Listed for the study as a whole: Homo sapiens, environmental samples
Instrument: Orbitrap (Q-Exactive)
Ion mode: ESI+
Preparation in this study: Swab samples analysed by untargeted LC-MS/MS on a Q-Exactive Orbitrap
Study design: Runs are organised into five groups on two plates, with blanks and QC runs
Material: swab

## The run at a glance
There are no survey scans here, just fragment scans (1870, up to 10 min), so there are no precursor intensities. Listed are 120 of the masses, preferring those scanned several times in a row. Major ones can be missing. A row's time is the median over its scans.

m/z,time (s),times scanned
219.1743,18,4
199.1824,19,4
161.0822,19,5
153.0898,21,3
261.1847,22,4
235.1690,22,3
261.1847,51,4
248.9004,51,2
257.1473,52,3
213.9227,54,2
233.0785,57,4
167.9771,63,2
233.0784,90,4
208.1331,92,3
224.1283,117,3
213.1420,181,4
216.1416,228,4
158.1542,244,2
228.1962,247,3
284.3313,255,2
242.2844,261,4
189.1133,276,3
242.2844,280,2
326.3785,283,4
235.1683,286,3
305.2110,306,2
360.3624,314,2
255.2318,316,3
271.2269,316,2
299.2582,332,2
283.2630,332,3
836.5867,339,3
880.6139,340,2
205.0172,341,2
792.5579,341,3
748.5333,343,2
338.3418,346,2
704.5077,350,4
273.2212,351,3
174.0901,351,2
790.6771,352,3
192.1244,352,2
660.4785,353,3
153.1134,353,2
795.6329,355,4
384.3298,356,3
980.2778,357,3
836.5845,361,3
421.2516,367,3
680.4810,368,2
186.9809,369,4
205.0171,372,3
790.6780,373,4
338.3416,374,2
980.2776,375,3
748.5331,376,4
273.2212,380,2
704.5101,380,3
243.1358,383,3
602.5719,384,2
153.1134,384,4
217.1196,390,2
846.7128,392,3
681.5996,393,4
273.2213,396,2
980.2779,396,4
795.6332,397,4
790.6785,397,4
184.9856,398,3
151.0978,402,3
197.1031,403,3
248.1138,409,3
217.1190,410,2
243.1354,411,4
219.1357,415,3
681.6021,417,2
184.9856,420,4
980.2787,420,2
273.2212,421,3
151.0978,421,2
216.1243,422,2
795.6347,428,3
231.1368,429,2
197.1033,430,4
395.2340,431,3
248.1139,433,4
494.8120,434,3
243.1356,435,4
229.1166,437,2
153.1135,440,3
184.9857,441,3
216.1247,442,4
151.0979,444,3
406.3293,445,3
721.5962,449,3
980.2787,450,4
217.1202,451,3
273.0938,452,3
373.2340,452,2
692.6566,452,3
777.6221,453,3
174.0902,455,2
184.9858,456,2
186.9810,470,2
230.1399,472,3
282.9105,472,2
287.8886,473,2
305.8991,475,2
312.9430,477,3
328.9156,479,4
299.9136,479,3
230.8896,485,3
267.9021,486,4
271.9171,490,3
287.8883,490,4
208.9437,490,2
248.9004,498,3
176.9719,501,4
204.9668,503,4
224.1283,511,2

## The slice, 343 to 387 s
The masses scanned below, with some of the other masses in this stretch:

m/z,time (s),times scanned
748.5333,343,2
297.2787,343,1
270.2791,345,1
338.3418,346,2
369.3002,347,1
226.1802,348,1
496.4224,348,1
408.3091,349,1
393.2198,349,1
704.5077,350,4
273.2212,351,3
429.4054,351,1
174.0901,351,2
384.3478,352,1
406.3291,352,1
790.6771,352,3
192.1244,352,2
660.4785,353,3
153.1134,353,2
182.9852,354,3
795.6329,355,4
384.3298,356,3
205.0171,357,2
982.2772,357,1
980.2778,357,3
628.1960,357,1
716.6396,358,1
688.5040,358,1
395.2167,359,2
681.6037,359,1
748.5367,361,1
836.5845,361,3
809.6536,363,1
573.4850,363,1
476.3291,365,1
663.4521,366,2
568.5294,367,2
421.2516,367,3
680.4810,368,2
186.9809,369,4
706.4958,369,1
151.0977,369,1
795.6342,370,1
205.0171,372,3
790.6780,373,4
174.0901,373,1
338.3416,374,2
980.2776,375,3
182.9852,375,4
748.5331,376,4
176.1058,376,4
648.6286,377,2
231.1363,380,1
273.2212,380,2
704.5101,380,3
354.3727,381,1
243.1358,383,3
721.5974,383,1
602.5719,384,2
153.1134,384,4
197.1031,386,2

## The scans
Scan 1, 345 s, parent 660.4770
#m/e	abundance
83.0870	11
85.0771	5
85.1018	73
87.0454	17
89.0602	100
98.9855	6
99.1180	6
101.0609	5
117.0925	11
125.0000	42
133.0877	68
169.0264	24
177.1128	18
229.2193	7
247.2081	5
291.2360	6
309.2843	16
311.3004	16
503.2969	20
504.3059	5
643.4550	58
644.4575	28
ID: Ion C32H71NO10P+, likely [M+NH4]+ of C32H67O10P; structure open.
Peak formulas, by exact mass: 85.1018 C6H13+ | 89.0602 C4H9O2+ | 125.0000 C2H6O4P+ | 169.0264 C4H10O5P+ | 177.1128 C8H17O4+ | 503.2969 C22H48O10P+ | 643.4550 C32H68O10P+
Candidates for C32H67O10P [M+NH4]+, with the chance of each: bis[2-[2-(2-decoxyethoxy)ethoxy]ethyl] hydrogen phosphate, CCCCCCCCCCOCCOCCOCCOP(=O)(O)OCCOCCOCCOCCCCCCCCCC, p=0.38 | none of these, p=0.62

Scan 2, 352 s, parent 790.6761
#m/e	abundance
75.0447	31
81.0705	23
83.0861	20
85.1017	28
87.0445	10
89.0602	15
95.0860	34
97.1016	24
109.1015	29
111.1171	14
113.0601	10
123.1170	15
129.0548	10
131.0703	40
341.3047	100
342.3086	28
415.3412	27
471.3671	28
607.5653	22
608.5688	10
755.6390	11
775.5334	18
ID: Ion C45H92NO9+, likely [M+NH4]+ of C45H88O9; structure open. Likely class: Glycerolipids.
Peak formulas, by exact mass: 75.0447 C3H7O2+ | 81.0705 C6H9+ | 83.0861 C6H11+ | 85.1017 C6H13+ | 87.0445 C4H7O2+ | 95.0860 C7H11+ | 97.1016 C7H13+ | 109.1015 C8H13+ | 111.1171 C8H15+ | 113.0601 C6H9O2+ | 123.1170 C9H15+ | 129.0548 C6H9O3+ | 131.0703 C6H11O3+ | 341.3047 C21H41O3+ | 415.3412 C24H47O5+ | 755.6390 C45H87O8+

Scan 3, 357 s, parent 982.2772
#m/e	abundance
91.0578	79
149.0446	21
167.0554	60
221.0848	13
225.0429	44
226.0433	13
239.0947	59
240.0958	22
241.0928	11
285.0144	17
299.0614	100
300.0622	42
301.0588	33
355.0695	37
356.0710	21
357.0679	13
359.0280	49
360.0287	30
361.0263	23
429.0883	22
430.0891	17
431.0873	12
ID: Reads as siloxane background ion.

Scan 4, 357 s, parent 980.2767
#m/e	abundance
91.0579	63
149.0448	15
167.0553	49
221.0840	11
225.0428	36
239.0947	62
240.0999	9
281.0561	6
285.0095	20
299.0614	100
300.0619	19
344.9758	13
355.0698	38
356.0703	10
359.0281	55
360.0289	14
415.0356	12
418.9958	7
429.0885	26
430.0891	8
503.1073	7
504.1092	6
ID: Reads as siloxane background ion.

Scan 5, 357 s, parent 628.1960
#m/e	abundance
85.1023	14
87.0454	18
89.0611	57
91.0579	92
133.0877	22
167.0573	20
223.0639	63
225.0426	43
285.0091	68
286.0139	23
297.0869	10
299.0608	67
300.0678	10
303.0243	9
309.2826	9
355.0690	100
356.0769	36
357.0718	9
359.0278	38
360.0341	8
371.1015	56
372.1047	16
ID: Reads as siloxane background ion.

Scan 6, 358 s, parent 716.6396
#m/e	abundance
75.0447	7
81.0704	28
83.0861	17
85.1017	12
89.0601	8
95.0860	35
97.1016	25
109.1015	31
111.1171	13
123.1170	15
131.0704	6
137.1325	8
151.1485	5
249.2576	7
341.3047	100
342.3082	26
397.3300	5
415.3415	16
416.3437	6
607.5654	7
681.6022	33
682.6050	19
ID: Ion formula probably C42H86NO7+.
Peak formulas, by exact mass: 75.0447 C3H7O2+ | 81.0704 C6H9+ | 83.0861 C6H11+ | 85.1017 C6H13+ | 95.0860 C7H11+ | 97.1016 C7H13+ | 109.1015 C8H13+ | 111.1171 C8H15+ | 123.1170 C9H15+ | 131.0704 C6H11O3+ | 137.1325 C10H17+ | 151.1485 C11H19+ | 249.2576 C18H33+ | 341.3047 C21H41O3+ | 415.3415 C24H47O5+ | 607.5654 C39H75O4+ | 681.6022 C42H81O6+

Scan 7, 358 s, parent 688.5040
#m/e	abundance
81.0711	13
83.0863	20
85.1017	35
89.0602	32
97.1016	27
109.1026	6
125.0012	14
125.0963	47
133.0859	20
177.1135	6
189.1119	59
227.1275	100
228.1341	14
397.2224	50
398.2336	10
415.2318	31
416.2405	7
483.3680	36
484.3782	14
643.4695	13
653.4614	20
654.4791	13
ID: Fragments with one fitting formula: 125.0963 C8H13O+, 97.1016 C7H13+, 89.0602 C4H9O2+, 85.1017 C6H13+, 83.0863 C6H11+.

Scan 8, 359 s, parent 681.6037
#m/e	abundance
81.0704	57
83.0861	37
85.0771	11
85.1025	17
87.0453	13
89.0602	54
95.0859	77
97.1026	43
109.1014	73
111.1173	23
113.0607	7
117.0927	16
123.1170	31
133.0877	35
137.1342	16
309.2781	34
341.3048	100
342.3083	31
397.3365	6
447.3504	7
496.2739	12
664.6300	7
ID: Ion formula probably C42H81O6+.
Peak formulas, by exact mass: 81.0704 C6H9+ | 83.0861 C6H11+ | 95.0859 C7H11+ | 109.1014 C8H13+ | 111.1173 C8H15+ | 113.0607 C6H9O2+ | 123.1170 C9H15+ | 309.2781 C20H37O2+ | 341.3048 C21H41O3+

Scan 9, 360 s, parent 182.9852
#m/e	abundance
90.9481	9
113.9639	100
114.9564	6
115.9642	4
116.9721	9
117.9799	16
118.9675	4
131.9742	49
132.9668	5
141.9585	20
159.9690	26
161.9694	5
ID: Reads as inorganic or metal-containing ion.

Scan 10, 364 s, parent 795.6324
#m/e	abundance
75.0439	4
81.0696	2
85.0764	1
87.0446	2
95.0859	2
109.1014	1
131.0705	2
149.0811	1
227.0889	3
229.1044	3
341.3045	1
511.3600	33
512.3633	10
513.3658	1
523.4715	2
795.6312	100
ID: Appears at about the same time as scan 2, and together they fit one molecule, C45H88O9, as [M+NH4]+ there and [M+Na]+ here. So this ion is probably C45H88NaO9+.
Peak formulas, by exact mass: 75.0439 C3H7O2+ | 81.0696 C6H9+ | 87.0446 C4H7O2+ | 95.0859 C7H11+ | 109.1014 C8H13+ | 131.0705 C6H11O3+ | 227.0889 C9H16NaO5+ | 229.1044 C9H18NaO5+ | 511.3600 C27H52NaO7+ | 795.6312 C45H88NaO9+ (precursor)
Candidates for C45H88O9 [M+Na]+, with the chance of each: CCCCCCCCCCCCCCCCCC(=O)OCC(O)COCC(O)COCC(O)COC(=O)CCCCCCCCCCCCCCCCC, p=0.08 | CCCCCCCCC(C)CCCCCCCC(=O)OCC(O)COCC(O)COCC(O)COC(=O)CCCCCCCC(C)CCCCCCCC, p=0.03 | none of these, p=0.89

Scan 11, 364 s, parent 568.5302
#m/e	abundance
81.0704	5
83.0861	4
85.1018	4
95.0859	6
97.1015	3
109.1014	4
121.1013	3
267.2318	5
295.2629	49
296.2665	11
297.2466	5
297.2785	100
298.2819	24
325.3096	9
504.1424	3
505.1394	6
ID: Ion C35H70NO4+, likely [M+NH4]+ of C35H66O4; structure open.
Peak formulas, by exact mass: 81.0704 C6H9+ | 83.0861 C6H11+ | 95.0859 C7H11+ | 267.2318 C17H31O2+ | 295.2629 C19H35O2+ | 297.2785 C19H37O2+ | 325.3096 C21H41O2+

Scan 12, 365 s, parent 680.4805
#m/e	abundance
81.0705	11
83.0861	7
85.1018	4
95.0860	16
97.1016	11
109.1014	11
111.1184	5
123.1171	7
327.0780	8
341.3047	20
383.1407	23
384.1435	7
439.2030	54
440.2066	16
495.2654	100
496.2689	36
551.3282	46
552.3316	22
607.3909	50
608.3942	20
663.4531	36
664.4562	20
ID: Likely Tris(2,4-di-tert-butylphenyl)phosphate, CC(C)(C)c1ccc(OP(=O)(Oc2ccc(C(C)(C)C)cc2C(C)(C)C)Oc2ccc(C(C)(C)C)cc2C(C)(C)C)c(C(C)(C)C)c1 (C42H63O4P, [M+NH4]+). Likely class: Organic phosphoric acids and derivatives.
Peak formulas, by exact mass: 81.0705 C6H9+ | 83.0861 C6H11+ | 95.0860 C7H11+ | 97.1016 C7H13+ | 109.1014 C8H13+ | 123.1171 C9H15+ | 327.0780 C18H16O4P+ | 383.1407 C22H24O4P+ | 439.2030 C26H32O4P+ | 495.2654 C30H40O4P+ | 551.3282 C34H48O4P+ | 607.3909 C38H56O4P+ | 663.4531 C42H64O4P+
Candidates for C42H63O4P [M+NH4]+, with the chance of each: Tris(2,4-di-tert-butylphenyl)phosphate, CC(C)(C)c1ccc(OP(=O)(Oc2ccc(C(C)(C)C)cc2C(C)(C)C)Oc2ccc(C(C)(C)C)cc2C(C)(C)C)c(C(C)(C)C)c1, p=0.83 | none of these, p=0.17

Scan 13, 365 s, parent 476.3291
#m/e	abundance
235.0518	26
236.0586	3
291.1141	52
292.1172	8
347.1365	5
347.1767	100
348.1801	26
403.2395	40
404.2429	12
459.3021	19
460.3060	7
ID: [M+NH4]+ of C28H43O3P; best candidate, uncertain: bis(2,4-ditert-butylphenyl) hydrogen phosphite, CC(C)(C)c1ccc(OP(O)Oc2ccc(C(C)(C)C)cc2C(C)(C)C)c(C(C)(C)C)c1. Likely class: Benzene and substituted derivatives.
Peak formulas, by exact mass: 235.0518 C12H12O3P+ | 291.1141 C16H20O3P+ | 347.1767 C20H28O3P+ | 403.2395 C24H36O3P+ | 459.3021 C28H44O3P+
Candidates for C28H43O3P [M+NH4]+, with the chance of each: bis(2,4-ditert-butylphenyl) hydrogen phosphite, CC(C)(C)c1ccc(OP(O)Oc2ccc(C(C)(C)C)cc2C(C)(C)C)c(C(C)(C)C)c1, p=0.59 | none of these, p=0.41

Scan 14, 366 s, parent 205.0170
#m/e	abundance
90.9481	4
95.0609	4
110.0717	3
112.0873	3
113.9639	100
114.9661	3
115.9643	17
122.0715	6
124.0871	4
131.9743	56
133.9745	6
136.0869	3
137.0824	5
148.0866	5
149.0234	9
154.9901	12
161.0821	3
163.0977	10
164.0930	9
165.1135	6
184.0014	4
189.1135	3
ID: Probably not a sample metabolite as such: iron adduct ion, FeC7H9N4+.

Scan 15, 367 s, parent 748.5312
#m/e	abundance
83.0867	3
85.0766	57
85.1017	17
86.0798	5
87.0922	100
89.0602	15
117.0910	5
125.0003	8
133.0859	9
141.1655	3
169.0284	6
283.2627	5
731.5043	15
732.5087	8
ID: The ion is C36H79NO12P+. This scan alone may not settle the call. Much of the strong signal is not assigned to this ion.

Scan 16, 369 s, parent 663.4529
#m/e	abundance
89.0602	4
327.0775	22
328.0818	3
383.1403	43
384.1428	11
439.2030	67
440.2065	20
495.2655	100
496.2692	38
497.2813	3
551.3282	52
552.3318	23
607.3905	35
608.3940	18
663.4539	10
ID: Elutes with scan 12, and together they fit one molecule, C42H63O4P, as [M+NH4]+ there and [M+H]+ here. Putatively Tris(2,4-di-tert-butylphenyl)phosphate (C42H63O4P, [M+H]+): CC(C)(C)c1ccc(OP(=O)(Oc2ccc(C(C)(C)C)cc2C(C)(C)C)Oc2ccc(C(C)(C)C)cc2C(C)(C)C)c(C(C)(C)C)c1. (Organic acids and derivatives / Organic phosphoric acids and derivatives).
Peak formulas, by exact mass: 327.0775 C18H16O4P+ | 383.1403 C22H24O4P+ | 439.2030 C26H32O4P+ | 495.2655 C30H40O4P+ | 551.3282 C34H48O4P+ | 607.3905 C38H56O4P+ | 663.4539 C42H64O4P+ (precursor)

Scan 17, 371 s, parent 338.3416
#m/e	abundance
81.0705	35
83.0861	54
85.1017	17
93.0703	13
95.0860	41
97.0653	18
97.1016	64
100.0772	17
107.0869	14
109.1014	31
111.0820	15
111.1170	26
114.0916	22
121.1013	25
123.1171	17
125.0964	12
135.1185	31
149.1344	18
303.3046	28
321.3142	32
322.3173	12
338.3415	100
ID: Ion C22H44NO+, likely [M+H]+ of C22H43NO; structure open. Likely class: Fatty Acyls.
Peak formulas, by exact mass: 81.0705 C6H9+ | 83.0861 C6H11+ | 85.1017 C6H13+ | 93.0703 C7H9+ | 95.0860 C7H11+ | 97.0653 C6H9O+ | 97.1016 C7H13+ | 109.1014 C8H13+ | 111.1170 C8H15+ | 114.0916 C6H12NO+ | 121.1013 C9H13+ | 123.1171 C9H15+ | 125.0964 C8H13O+ | 303.3046 C22H39+ | 321.3142 C22H41O+ | 338.3415 C22H44NO+ (precursor)

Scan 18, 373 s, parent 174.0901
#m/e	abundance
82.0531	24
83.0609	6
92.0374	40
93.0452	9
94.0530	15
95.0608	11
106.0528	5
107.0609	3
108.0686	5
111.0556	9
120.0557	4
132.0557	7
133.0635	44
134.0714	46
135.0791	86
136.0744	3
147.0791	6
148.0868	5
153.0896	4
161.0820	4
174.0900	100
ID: Fragments with one fitting formula: 134.0714 C7H8N3+, 132.0557 C7H6N3+.

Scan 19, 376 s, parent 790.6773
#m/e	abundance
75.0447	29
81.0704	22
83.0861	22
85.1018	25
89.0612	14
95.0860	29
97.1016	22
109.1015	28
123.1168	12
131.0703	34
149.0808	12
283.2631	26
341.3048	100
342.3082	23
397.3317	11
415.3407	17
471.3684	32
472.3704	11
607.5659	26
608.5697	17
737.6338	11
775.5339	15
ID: Ion C45H92NO9+, likely [M+NH4]+ of C45H88O9; structure open. Likely class: Glycerolipids.
Peak formulas, by exact mass: 75.0447 C3H7O2+ | 81.0704 C6H9+ | 83.0861 C6H11+ | 85.1018 C6H13+ | 95.0860 C7H11+ | 97.1016 C7H13+ | 109.1015 C8H13+ | 123.1168 C9H15+ | 131.0703 C6H11O3+ | 149.0808 C6H13O4+ | 283.2631 C18H35O2+ | 341.3048 C21H41O3+ | 397.3317 C24H45O4+ | 415.3407 C24H47O5+

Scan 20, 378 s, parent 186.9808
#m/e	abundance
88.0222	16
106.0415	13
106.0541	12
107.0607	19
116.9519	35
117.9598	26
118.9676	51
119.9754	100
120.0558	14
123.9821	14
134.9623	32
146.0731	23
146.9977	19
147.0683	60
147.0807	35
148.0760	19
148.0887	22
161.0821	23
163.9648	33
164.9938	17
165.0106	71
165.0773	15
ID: Reads as inorganic or metal-containing ion. This scan alone may not settle the call.

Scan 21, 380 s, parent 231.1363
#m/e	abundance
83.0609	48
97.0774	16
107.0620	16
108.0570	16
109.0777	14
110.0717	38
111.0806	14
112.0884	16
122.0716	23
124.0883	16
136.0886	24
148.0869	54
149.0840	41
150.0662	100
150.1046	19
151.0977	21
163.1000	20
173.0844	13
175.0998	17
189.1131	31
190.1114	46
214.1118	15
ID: The ion is C11H15N6+. Another ion of the same compound would help confirm this.

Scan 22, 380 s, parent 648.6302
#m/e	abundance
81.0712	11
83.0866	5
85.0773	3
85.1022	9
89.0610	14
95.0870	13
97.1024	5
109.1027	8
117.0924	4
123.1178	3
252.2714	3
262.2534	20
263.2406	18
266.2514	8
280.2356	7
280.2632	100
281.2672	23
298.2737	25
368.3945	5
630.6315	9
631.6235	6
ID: Ranked ion formulas (unconfirmed): C42H82NO3+, score 0.13. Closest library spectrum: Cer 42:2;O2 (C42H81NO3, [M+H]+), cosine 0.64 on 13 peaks; too weak to name it.

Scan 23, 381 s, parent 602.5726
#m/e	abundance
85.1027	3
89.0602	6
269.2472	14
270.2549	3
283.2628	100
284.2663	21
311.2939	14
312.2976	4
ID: Ion formula probably C36H76NO5+.
Peak formulas, by exact mass: 269.2472 C17H33O2+ | 283.2628 C18H35O2+ | 311.2939 C20H39O2+
Candidates for C36H72O5 [M+NH4]+, with the chance of each: 2-[2-(2-tetradecoxyethoxy)ethoxy]ethyl hexadecanoate, CCCCCCCCCCCCCCCC(=O)OCCOCCOCCOCCCCCCCCCCCCCC, p=0.14 | none of these, p=0.86

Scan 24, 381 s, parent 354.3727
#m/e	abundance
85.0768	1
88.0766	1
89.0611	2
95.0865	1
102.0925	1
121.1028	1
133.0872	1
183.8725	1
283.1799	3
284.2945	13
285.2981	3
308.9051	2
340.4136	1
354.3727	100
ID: Ion C23H48NO+, likely [M+H]+ of C23H47NO; structure open. Likely class: Fatty Acyls.
Peak formulas, by exact mass: 88.0766 C4H10NO+ | 95.0865 C7H11+ | 284.2945 C18H38NO+ | 354.3727 C23H48NO+ (precursor)
Candidates for C23H47NO [M+H]+, with the chance of each: amylamine-C18:0, CCCCCCCCCCCCCCCCCC(=O)NCCCCC, p=0.11 | N-(3-methylbutyl)octadecanamide, CCCCCCCCCCCCCCCCCC(=O)NCCC(C)C, p=0.09 | CCCCCCCCCCCCCCCCCC(=O)NCC(C)CC (in silico), p=0.07 | none of these, p=0.73

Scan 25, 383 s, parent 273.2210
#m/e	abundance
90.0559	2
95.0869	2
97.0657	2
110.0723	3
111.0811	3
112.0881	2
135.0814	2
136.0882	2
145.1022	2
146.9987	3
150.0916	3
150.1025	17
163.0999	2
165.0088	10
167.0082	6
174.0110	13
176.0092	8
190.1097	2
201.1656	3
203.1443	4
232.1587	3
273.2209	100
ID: Ion formula probably C19H29O+. This scan alone may not settle the call.

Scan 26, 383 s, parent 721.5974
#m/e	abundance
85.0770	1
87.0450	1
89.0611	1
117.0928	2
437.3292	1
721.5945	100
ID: Ion formula probably C42H82NaO7+. Another ion of the same compound would help confirm this.

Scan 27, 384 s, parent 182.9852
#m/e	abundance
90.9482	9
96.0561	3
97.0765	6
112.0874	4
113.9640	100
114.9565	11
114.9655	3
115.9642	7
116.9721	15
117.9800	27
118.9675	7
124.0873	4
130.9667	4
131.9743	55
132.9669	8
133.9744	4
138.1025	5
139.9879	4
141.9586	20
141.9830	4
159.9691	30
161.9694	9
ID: Reads as inorganic or metal-containing ion.

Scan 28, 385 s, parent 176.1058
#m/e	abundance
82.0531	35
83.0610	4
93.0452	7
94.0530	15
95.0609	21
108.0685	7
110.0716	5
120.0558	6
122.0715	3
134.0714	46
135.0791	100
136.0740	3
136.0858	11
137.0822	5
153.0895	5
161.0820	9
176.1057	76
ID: Fragments with one fitting formula: 137.0822 C6H9N4+, 134.0714 C7H8N3+, 120.0558 C6H6N3+.

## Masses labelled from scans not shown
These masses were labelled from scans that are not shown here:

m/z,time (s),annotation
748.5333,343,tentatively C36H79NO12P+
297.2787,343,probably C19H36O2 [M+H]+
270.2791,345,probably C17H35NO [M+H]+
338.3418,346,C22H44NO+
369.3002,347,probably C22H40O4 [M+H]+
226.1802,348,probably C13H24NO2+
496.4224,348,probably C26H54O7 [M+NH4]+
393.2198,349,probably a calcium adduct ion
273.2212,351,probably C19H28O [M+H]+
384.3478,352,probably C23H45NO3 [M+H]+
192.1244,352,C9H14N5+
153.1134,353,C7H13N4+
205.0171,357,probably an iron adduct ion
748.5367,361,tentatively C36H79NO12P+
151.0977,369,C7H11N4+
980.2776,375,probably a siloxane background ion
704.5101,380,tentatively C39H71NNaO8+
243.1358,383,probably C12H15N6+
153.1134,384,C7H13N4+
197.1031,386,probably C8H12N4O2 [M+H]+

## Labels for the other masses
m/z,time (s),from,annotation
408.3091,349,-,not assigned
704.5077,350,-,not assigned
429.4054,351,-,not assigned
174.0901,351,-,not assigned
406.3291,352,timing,probably [M+Na]+ of the molecule that gives 384.3478 (C23H45NO3)
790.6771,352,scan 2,probably C45H88O9 [M+NH4]+
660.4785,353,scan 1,probably C32H67O10P [M+NH4]+
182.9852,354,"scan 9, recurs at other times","probably an inorganic or metal-containing ion (perhaps background, or a peak's tail)"
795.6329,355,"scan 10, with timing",probably [M+Na]+ of the molecule that gives 790.6771 (C45H88O9)
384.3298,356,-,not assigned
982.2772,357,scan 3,probably a siloxane background ion
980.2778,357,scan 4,probably a siloxane background ion
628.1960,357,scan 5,probably a siloxane background ion
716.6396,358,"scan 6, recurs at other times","tentatively C42H86NO7+ (perhaps background, or a peak's tail)"
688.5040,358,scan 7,not assigned
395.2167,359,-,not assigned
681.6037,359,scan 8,tentatively C42H81O6+
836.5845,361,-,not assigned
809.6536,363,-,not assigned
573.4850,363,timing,probably [M+Na]+ of the molecule that gives 568.5294 (C35H66O4)
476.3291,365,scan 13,"tentatively bis(2,4-ditert-butylphenyl) hydrogen phosphite, C28H43O3P [M+NH4]+, usually a lab contaminant"
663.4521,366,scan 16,"putatively Tris(2,4-di-tert-butylphenyl)phosphate, C42H63O4P [M+H]+, usually a lab contaminant"
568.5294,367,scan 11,probably C35H66O4 [M+NH4]+
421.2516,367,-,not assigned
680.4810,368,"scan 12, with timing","probably [M+NH4]+ of the molecule that gives 663.4521 (putatively Tris(2,4-di-tert-butylphenyl)phosphate), usually a lab contaminant"
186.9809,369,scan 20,probably an inorganic or metal-containing ion
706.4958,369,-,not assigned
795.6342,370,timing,probably [M+Na]+ of the molecule that gives 790.6780 (C45H88O9)
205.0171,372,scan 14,probably an iron adduct ion
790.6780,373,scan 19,probably C45H88O9 [M+NH4]+
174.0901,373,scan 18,not assigned
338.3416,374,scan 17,probably C22H43NO [M+H]+
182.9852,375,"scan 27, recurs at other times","probably an inorganic or metal-containing ion (perhaps background, or a peak's tail)"
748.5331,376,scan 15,probably C36H79NO12P+ (the spectrum may be mixed)
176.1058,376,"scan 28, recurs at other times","not assigned (perhaps background, or a peak's tail)"
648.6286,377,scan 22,not assigned
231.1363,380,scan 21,probably C11H15N6+
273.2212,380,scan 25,tentatively C19H29O+
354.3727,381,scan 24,probably C23H47NO [M+H]+
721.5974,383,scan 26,tentatively C42H82NaO7+
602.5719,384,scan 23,tentatively C36H76NO5+

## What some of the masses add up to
- At 352 s, 2 masses probably come from one molecule, C23H45NO3: 384.3478 [M+H]+ and 406.3291 [M+Na]+.
- At 352 s, 2 masses probably come from one molecule, C45H88O9: 790.6771 [M+NH4]+ and 795.6329 [M+Na]+.
- At 366 s, 2 masses probably come from one molecule, putatively Tris(2,4-di-tert-butylphenyl)phosphate (C42H63O4P), usually a lab contaminant: 663.4521 [M+H]+ and 680.4810 [M+NH4]+.
- At 367 s, 2 masses probably come from one molecule, C35H66O4: 568.5294 [M+NH4]+ and 573.4850 [M+Na]+.
- At 373 s, 2 masses probably come from one molecule, C45H88O9: 790.6780 [M+NH4]+ and 795.6342 [M+Na]+.